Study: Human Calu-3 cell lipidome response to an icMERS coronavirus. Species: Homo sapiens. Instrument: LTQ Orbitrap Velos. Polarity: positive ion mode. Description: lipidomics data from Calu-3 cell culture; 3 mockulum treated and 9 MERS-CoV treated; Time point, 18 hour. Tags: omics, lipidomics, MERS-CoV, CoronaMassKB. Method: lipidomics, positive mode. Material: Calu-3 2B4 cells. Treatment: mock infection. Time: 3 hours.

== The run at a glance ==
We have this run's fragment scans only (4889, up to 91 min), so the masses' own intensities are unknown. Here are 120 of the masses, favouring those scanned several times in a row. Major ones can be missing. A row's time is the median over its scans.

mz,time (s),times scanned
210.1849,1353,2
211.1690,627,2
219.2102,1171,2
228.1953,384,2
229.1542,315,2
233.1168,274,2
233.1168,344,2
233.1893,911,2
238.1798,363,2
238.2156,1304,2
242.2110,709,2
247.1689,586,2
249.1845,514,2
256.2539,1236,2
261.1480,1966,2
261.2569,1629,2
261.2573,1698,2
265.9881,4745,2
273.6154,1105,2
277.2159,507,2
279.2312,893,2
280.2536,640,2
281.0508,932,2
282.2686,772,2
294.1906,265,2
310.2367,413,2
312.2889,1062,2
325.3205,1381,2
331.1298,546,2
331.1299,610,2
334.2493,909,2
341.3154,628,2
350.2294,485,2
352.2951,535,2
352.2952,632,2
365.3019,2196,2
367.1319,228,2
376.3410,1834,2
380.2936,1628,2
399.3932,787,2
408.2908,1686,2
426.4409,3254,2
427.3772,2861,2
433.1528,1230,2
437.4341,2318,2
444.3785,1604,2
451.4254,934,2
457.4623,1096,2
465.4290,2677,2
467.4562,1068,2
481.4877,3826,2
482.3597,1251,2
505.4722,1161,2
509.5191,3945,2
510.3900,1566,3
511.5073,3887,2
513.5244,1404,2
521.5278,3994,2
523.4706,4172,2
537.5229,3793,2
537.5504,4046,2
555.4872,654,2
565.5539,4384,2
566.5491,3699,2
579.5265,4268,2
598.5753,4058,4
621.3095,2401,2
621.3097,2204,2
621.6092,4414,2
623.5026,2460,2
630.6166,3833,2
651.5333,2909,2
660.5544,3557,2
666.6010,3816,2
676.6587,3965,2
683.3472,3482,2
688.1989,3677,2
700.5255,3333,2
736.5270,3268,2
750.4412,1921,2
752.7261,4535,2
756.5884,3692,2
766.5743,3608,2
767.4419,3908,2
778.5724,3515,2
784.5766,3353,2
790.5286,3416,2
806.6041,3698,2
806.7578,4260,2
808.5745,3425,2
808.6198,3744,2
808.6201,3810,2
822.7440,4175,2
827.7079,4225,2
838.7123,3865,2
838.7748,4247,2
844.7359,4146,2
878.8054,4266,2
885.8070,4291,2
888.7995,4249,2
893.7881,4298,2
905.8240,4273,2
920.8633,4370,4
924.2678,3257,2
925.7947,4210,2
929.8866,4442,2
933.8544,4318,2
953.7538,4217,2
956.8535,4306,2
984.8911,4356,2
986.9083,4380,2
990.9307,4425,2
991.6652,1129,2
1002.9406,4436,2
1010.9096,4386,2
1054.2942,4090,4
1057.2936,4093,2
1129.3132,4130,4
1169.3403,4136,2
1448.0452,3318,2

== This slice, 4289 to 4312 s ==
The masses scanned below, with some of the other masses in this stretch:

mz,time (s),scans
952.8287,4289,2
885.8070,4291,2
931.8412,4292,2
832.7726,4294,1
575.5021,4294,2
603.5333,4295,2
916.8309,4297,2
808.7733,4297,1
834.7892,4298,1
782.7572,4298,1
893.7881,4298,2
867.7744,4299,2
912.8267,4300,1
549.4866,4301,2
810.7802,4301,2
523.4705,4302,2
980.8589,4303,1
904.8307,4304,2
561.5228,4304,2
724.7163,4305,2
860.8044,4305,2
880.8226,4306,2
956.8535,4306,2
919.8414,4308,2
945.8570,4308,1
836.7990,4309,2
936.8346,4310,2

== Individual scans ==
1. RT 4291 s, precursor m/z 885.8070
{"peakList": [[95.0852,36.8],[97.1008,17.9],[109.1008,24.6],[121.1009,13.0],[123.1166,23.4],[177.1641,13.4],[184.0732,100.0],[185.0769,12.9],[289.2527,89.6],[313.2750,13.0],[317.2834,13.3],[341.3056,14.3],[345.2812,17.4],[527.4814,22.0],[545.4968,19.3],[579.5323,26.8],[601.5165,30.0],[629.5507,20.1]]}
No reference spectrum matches. No formula scored well. Fragments with one fitting formula: 123.1166 C9H15+, 121.1009 C9H13+, 109.1008 C8H13+, 97.1008 C7H13+, 95.0852 C7H11+.

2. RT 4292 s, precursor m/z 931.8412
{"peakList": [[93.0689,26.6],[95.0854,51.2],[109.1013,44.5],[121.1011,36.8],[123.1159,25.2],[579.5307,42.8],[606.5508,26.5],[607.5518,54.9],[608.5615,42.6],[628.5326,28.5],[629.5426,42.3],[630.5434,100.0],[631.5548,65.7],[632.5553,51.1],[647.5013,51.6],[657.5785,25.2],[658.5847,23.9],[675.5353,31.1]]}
Composition C58H111N2O6+; not identified further. This ion alone may not settle the call. Confidence 0.98.
Peak assignments:
  93.0689 = C7H9+
  95.0854 = C7H11+
  109.1013 = C8H13+
  121.1011 = C9H13+
  123.1159 = C9H15+
  608.5615 = C38H74NO4+
  630.5434 = C40H72NO4+
  631.5548 = C40H73NO4+•

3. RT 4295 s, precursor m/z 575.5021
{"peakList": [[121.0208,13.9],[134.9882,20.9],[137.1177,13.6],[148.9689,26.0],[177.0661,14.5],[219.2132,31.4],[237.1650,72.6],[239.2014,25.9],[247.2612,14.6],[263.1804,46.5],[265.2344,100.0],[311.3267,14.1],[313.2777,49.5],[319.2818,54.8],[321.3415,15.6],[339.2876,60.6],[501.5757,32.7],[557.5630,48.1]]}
Best ion formula, uncertain: C37H67O4+. Some main peaks are unassigned, so the spectrum may be mixed.

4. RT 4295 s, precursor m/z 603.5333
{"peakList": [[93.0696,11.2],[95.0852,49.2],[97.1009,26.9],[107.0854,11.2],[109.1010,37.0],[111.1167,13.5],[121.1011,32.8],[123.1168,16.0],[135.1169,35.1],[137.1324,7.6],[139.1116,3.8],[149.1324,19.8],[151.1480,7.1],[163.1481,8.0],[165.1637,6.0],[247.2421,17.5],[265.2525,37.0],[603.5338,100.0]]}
Composition C39H71O4+; not identified further. Confidence 1.00. Class: Glycerolipids.
Peak assignments:
  93.0696 = C7H9+
  95.0852 = C7H11+
  97.1009 = C7H13+
  107.0854 = C8H11+
  109.1010 = C8H13+
  111.1167 = C8H15+
  121.1011 = C9H13+
  123.1168 = C9H15+
  135.1169 = C10H15+
  137.1324 = C10H17+
  139.1116 = C9H15O+
  149.1324 = C11H17+
  151.1480 = C11H19+
  163.1481 = C12H19+
  165.1637 = C12H21+
  247.2421 = C18H31+
  265.2525 = C18H33O+
  603.5338 = C39H71O4+ precursor

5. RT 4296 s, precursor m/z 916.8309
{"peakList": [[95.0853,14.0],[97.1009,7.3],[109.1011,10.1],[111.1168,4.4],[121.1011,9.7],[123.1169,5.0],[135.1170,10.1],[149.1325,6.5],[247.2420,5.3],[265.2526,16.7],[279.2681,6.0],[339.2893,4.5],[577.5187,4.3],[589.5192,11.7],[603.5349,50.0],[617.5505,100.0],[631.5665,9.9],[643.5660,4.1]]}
Lipid: TG 55:3 (C58H106O6, [M+NH4]+).
Peak assignments:
  95.0853 = C7H11+
  97.1009 = C7H13+
  109.1011 = C8H13+
  111.1168 = C8H15+
  121.1011 = C9H13+
  123.1169 = C9H15+
  135.1170 = C10H15+
  149.1325 = C11H17+
  247.2420 = C18H31+
  265.2526 = C18H33O+
  279.2681 = C19H35O+
  339.2893 = C21H39O3+
  577.5187 = C37H69O4+
  589.5192 = C38H69O4+
  603.5349 = C39H71O4+
  617.5505 = C40H73O4+
  631.5665 = C41H75O4+
  643.5660 = C42H75O4+

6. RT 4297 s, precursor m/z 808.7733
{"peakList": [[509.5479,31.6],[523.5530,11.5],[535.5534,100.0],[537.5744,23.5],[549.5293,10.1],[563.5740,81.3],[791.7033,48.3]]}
Best ion formula, uncertain: C51H102NO5+.

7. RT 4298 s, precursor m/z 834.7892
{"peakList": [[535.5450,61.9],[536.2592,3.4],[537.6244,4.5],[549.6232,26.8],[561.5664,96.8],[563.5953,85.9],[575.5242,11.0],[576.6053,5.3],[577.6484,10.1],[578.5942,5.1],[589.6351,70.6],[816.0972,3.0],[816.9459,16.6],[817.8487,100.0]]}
Best ion formula, uncertain: C53H104NO5+.

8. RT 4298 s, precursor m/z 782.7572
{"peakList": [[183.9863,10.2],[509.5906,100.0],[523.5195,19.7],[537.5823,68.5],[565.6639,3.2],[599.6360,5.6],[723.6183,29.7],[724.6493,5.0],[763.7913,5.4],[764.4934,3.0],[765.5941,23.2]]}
Best ion formula, uncertain: C49H100NO5+. This scan alone may not settle the call.

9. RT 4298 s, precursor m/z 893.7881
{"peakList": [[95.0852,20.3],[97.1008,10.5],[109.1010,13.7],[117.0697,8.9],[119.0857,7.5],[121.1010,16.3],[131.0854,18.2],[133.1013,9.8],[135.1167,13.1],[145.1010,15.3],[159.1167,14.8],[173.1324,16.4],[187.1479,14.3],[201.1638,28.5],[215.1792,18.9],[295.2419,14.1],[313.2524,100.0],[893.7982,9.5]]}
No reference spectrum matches. No formula scored well. Fragments with one fitting formula: 173.1324 C13H17+, 159.1167 C12H15+, 145.1010 C11H13+, 135.1167 C10H15+, 133.1013 C10H13+, 131.0854 C10H11+, 121.1010 C9H13+, 119.0857 C9H11+, 117.0697 C9H9+, 109.1010 C8H13+, 97.1008 C7H13+, 95.0852 C7H11+.

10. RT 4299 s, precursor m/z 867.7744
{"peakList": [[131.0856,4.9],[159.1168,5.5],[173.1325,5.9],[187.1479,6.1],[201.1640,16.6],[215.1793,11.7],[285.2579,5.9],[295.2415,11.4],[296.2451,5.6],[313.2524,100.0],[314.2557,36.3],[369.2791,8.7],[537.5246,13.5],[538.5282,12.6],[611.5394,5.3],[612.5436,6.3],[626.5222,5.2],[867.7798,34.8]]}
Best ion formula, uncertain: C57H103O5+.
Peak assignments:
  131.0856 = C10H11+
  159.1168 = C12H15+
  173.1325 = C13H17+
  187.1479 = C14H19+
  201.1640 = C15H21+
  215.1793 = C16H23+
  285.2579 = C21H33+
  295.2415 = C22H31+
  313.2524 = C22H33O+
  369.2791 = C25H37O2+
  537.5246 = C35H69O3+
  611.5394 = C41H71O3+
  867.7798 = C57H103O5+ precursor

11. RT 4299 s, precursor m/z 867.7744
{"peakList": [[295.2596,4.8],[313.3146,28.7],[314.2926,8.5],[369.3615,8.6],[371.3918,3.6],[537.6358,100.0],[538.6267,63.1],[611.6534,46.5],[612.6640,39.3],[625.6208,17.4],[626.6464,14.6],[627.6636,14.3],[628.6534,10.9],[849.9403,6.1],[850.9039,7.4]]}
Best ion formula, uncertain: C57H103O5+. This scan alone may not settle the call.

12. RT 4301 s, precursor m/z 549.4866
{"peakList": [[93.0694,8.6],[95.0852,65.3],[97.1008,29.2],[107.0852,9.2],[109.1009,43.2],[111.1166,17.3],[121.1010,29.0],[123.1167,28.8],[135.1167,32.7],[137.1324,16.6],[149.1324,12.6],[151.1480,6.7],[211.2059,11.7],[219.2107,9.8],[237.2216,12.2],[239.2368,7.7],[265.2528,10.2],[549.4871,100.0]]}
Composition C35H65O4+; not identified further. Confidence 0.99. Class: Glycerolipids.
Peak assignments:
  93.0694 = C7H9+
  95.0852 = C7H11+
  97.1008 = C7H13+
  107.0852 = C8H11+
  109.1009 = C8H13+
  111.1166 = C8H15+
  121.1010 = C9H13+
  123.1167 = C9H15+
  135.1167 = C10H15+
  137.1324 = C10H17+
  149.1324 = C11H17+
  151.1480 = C11H19+
  211.2059 = C14H27O+
  219.2107 = C16H27+
  237.2216 = C16H29O+
  239.2368 = C16H31O+
  265.2528 = C18H33O+
  549.4871 = C35H65O4+ precursor

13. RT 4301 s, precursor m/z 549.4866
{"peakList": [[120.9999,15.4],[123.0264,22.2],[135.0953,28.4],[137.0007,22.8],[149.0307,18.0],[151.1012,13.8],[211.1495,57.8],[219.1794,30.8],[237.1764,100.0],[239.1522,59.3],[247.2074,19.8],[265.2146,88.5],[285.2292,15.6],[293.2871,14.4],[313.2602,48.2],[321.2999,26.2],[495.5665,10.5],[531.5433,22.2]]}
Best ion formula, uncertain: C35H65O4+. Some main peaks are unassigned, so the spectrum may be mixed.

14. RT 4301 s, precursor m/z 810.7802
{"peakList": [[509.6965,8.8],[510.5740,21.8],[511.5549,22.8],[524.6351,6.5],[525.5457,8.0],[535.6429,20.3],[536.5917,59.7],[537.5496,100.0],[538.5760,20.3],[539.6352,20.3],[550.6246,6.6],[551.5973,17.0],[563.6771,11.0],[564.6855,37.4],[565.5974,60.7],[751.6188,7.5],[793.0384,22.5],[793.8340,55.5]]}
Best ion formula, uncertain: C51H102NO5+. The selected precursor is its M+2 isotope peak.

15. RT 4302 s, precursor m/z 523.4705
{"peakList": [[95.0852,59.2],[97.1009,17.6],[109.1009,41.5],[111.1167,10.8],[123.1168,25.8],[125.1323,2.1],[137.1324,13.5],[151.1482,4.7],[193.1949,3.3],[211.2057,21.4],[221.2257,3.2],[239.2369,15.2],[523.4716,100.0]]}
Composition C33H63O4+; not identified further. Confidence 0.96. Class: Glycerolipids.
Peak assignments:
  95.0852 = C7H11+
  97.1009 = C7H13+
  109.1009 = C8H13+
  111.1167 = C8H15+
  123.1168 = C9H15+
  137.1324 = C10H17+
  151.1482 = C11H19+
  193.1949 = C14H25+
  211.2057 = C14H27O+
  221.2257 = C16H29+
  239.2369 = C16H31O+
  523.4716 = C33H63O4+ precursor

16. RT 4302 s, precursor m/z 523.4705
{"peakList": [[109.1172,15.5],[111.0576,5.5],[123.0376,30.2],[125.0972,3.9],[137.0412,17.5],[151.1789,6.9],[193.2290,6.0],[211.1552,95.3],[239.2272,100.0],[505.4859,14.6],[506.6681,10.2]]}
Composition C33H63O4+; not identified further. This scan alone may not settle the call. Some main peaks are unassigned, so the spectrum may be mixed.

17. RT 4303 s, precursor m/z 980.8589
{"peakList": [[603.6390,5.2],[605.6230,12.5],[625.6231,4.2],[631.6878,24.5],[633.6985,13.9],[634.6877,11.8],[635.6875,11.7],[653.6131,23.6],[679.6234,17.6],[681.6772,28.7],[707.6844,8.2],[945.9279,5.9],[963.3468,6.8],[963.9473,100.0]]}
Composition C63H114NO6+; not identified further. This scan alone may not settle the call.

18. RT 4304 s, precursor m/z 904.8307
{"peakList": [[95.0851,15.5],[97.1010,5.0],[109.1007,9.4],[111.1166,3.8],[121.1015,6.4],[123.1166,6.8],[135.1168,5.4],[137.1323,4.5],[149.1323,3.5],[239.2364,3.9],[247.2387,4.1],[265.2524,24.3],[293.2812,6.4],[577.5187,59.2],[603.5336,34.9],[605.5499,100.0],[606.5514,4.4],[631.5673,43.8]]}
[M+NH4]+ of TG 54:2, C57H106O6 (rule-based lipid annotation).
Peak assignments:
  95.0851 = C7H11+
  97.1010 = C7H13+
  109.1007 = C8H13+
  121.1015 = C9H13+
  123.1166 = C9H15+
  135.1168 = C10H15+
  137.1323 = C10H17+
  265.2524 = C18H33O+
  577.5187 = C37H69O4+
  603.5336 = C39H71O4+
  605.5499 = C39H73O4+
  631.5673 = C41H75O4+

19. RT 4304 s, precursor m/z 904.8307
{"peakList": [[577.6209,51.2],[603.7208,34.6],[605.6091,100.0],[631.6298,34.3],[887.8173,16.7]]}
Composition C57H110NO6+; not identified further. This scan alone may not settle the call.

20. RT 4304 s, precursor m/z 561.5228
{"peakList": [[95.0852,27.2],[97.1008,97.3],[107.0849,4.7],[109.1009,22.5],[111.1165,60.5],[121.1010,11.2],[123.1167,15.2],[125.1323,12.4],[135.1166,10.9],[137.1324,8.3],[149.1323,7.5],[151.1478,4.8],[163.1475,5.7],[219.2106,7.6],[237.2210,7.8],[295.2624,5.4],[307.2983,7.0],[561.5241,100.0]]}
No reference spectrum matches. Ranked ion formulas (unconfirmed): C37H69O3+, score 0.90. Under C37H69O3+: fragment formulas: 307.2983 C21H39O+, 295.2624 C19H35O2+, 237.2210 C16H29O+, 219.2106 C16H27+, 163.1475 C12H19+, 151.1478 C11H19+, 149.1323 C11H17+, 137.1324 C10H17+, 135.1166 C10H15+, 125.1323 C9H17+, 123.1167 C9H15+, 121.1010 C9H13+, 111.1165 C8H15+, 109.1009 C8H13+, 107.0849 C8H11+, 97.1008 C7H13+, 95.0852 C7H11+.

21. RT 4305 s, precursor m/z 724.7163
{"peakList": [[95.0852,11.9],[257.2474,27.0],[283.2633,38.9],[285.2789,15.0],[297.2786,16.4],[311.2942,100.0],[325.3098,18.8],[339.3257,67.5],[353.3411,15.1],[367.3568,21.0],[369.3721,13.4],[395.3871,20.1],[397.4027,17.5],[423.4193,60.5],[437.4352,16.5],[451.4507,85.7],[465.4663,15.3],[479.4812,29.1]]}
[M+NH4]+ of C46H90O4; a weak lead is 2-hexadecanoyloxytetradecyl hexadecanoate, CCCCCCCCCCCCCCCC(=O)OCC(CCCCCCCCCCCC)OC(=O)CCCCCCCCCCCCCCC or something close to it. Confidence 0.51.
Peak assignments:
  95.0852 = C7H11+
  257.2474 = C16H33O2+
  283.2633 = C18H35O2+
  285.2789 = C18H37O2+
  297.2786 = C19H37O2+
  311.2942 = C20H39O2+
  325.3098 = C21H41O2+
  339.3257 = C22H43O2+
  353.3411 = C23H45O2+
  367.3568 = C24H47O2+
  369.3721 = C24H49O2+
  395.3871 = C26H51O2+
  397.4027 = C26H53O2+
  423.4193 = C28H55O2+
  437.4352 = C29H57O2+
  451.4507 = C30H59O2+
  465.4663 = C31H61O2+
  479.4812 = C32H63O2+

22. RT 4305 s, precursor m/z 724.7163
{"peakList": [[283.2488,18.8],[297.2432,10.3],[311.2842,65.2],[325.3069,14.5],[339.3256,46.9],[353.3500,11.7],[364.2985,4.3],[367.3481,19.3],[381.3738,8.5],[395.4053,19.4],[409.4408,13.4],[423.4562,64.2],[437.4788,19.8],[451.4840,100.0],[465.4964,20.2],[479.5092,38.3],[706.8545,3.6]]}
Best ion formula, uncertain: C46H94NO4+. This scan alone may not settle the call.

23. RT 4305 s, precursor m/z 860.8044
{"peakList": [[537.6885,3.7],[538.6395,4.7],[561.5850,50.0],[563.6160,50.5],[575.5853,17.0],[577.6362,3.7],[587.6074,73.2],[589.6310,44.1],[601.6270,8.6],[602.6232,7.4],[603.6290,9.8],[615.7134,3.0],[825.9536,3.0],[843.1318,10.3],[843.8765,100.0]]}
Best ion formula, uncertain: C55H106NO5+. This scan alone may not settle the call.

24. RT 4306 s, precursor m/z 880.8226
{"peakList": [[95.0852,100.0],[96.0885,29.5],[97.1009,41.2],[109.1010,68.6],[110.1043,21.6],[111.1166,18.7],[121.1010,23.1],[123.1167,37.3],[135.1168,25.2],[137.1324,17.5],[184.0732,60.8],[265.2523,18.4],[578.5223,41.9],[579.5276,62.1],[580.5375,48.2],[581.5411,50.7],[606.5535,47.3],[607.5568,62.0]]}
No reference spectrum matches. No formula scored well. Fragments with one fitting formula: 137.1324 C10H17+, 135.1168 C10H15+, 123.1167 C9H15+, 121.1010 C9H13+, 111.1166 C8H15+, 109.1010 C8H13+, 97.1009 C7H13+, 95.0852 C7H11+.

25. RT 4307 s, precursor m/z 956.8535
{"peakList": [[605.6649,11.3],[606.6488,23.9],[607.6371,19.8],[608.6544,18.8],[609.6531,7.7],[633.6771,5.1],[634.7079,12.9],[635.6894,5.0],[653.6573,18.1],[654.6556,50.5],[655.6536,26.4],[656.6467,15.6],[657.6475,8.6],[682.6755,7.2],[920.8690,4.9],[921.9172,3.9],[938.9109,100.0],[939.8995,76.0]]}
Best ion formula, uncertain: C61H112NO6+. The selected precursor is its M+2 isotope peak.

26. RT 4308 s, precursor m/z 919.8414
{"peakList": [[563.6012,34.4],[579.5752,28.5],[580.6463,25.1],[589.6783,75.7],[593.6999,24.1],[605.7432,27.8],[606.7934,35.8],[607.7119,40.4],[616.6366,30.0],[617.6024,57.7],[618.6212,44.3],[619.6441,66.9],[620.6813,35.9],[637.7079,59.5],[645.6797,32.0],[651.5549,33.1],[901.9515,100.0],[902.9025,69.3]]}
Best ion formula, uncertain: C57H111N2O6+. This ion alone may not settle the call.

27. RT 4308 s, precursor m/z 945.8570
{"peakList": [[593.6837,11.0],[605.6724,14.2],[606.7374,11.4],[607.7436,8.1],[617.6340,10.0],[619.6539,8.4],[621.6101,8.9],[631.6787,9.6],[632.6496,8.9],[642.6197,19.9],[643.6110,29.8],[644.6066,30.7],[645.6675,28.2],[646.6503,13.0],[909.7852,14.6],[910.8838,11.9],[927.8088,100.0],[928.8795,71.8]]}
Best ion formula, uncertain: C59H113N2O6+. This ion alone may not settle the call.

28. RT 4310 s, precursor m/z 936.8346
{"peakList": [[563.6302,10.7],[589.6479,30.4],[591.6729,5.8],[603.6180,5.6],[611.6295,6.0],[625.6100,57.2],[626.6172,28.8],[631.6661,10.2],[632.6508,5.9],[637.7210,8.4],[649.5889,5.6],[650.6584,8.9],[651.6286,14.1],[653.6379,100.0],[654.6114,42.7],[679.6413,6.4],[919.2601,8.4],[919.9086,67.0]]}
Best ion formula, uncertain: C61H110NO5+. This scan alone may not settle the call.

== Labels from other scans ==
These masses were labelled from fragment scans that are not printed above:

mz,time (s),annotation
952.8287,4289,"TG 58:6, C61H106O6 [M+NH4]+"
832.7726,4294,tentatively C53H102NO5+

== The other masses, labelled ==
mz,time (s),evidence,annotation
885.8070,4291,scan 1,not assigned
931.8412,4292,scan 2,probably C58H111N2O6+
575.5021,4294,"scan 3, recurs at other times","tentatively C37H67O4+ (the spectrum may be mixed) (perhaps background, or a peak's tail)"
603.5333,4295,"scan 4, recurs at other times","C39H71O4+ (perhaps background, or a peak's tail)"
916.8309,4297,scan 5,"TG 55:3, C58H106O6 [M+NH4]+"
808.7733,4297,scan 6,tentatively C51H102NO5+
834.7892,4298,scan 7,tentatively C53H104NO5+
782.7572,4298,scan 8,tentatively C49H100NO5+
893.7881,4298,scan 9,not assigned
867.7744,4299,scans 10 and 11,tentatively C57H103O5+
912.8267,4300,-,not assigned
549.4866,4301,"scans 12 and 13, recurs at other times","C35H65O4+ (perhaps background, or a peak's tail)"
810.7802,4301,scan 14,perhaps an isotope peak of C51H102NO5+
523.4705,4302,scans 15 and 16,C33H63O4+
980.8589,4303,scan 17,probably C63H114NO6+
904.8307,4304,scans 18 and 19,"TG 54:2, C57H106O6 [M+NH4]+"
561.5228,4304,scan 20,not assigned
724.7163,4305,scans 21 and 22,"tentatively 2-hexadecanoyloxytetradecyl hexadecanoate or an isomer, C46H90O4 [M+NH4]+"
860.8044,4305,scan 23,tentatively C55H106NO5+
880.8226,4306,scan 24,not assigned
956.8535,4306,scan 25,perhaps an isotope peak of C61H112NO6+
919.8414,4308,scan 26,tentatively C57H111N2O6+
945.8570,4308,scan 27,tentatively C59H113N2O6+
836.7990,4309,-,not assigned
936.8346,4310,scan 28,tentatively C61H110NO5+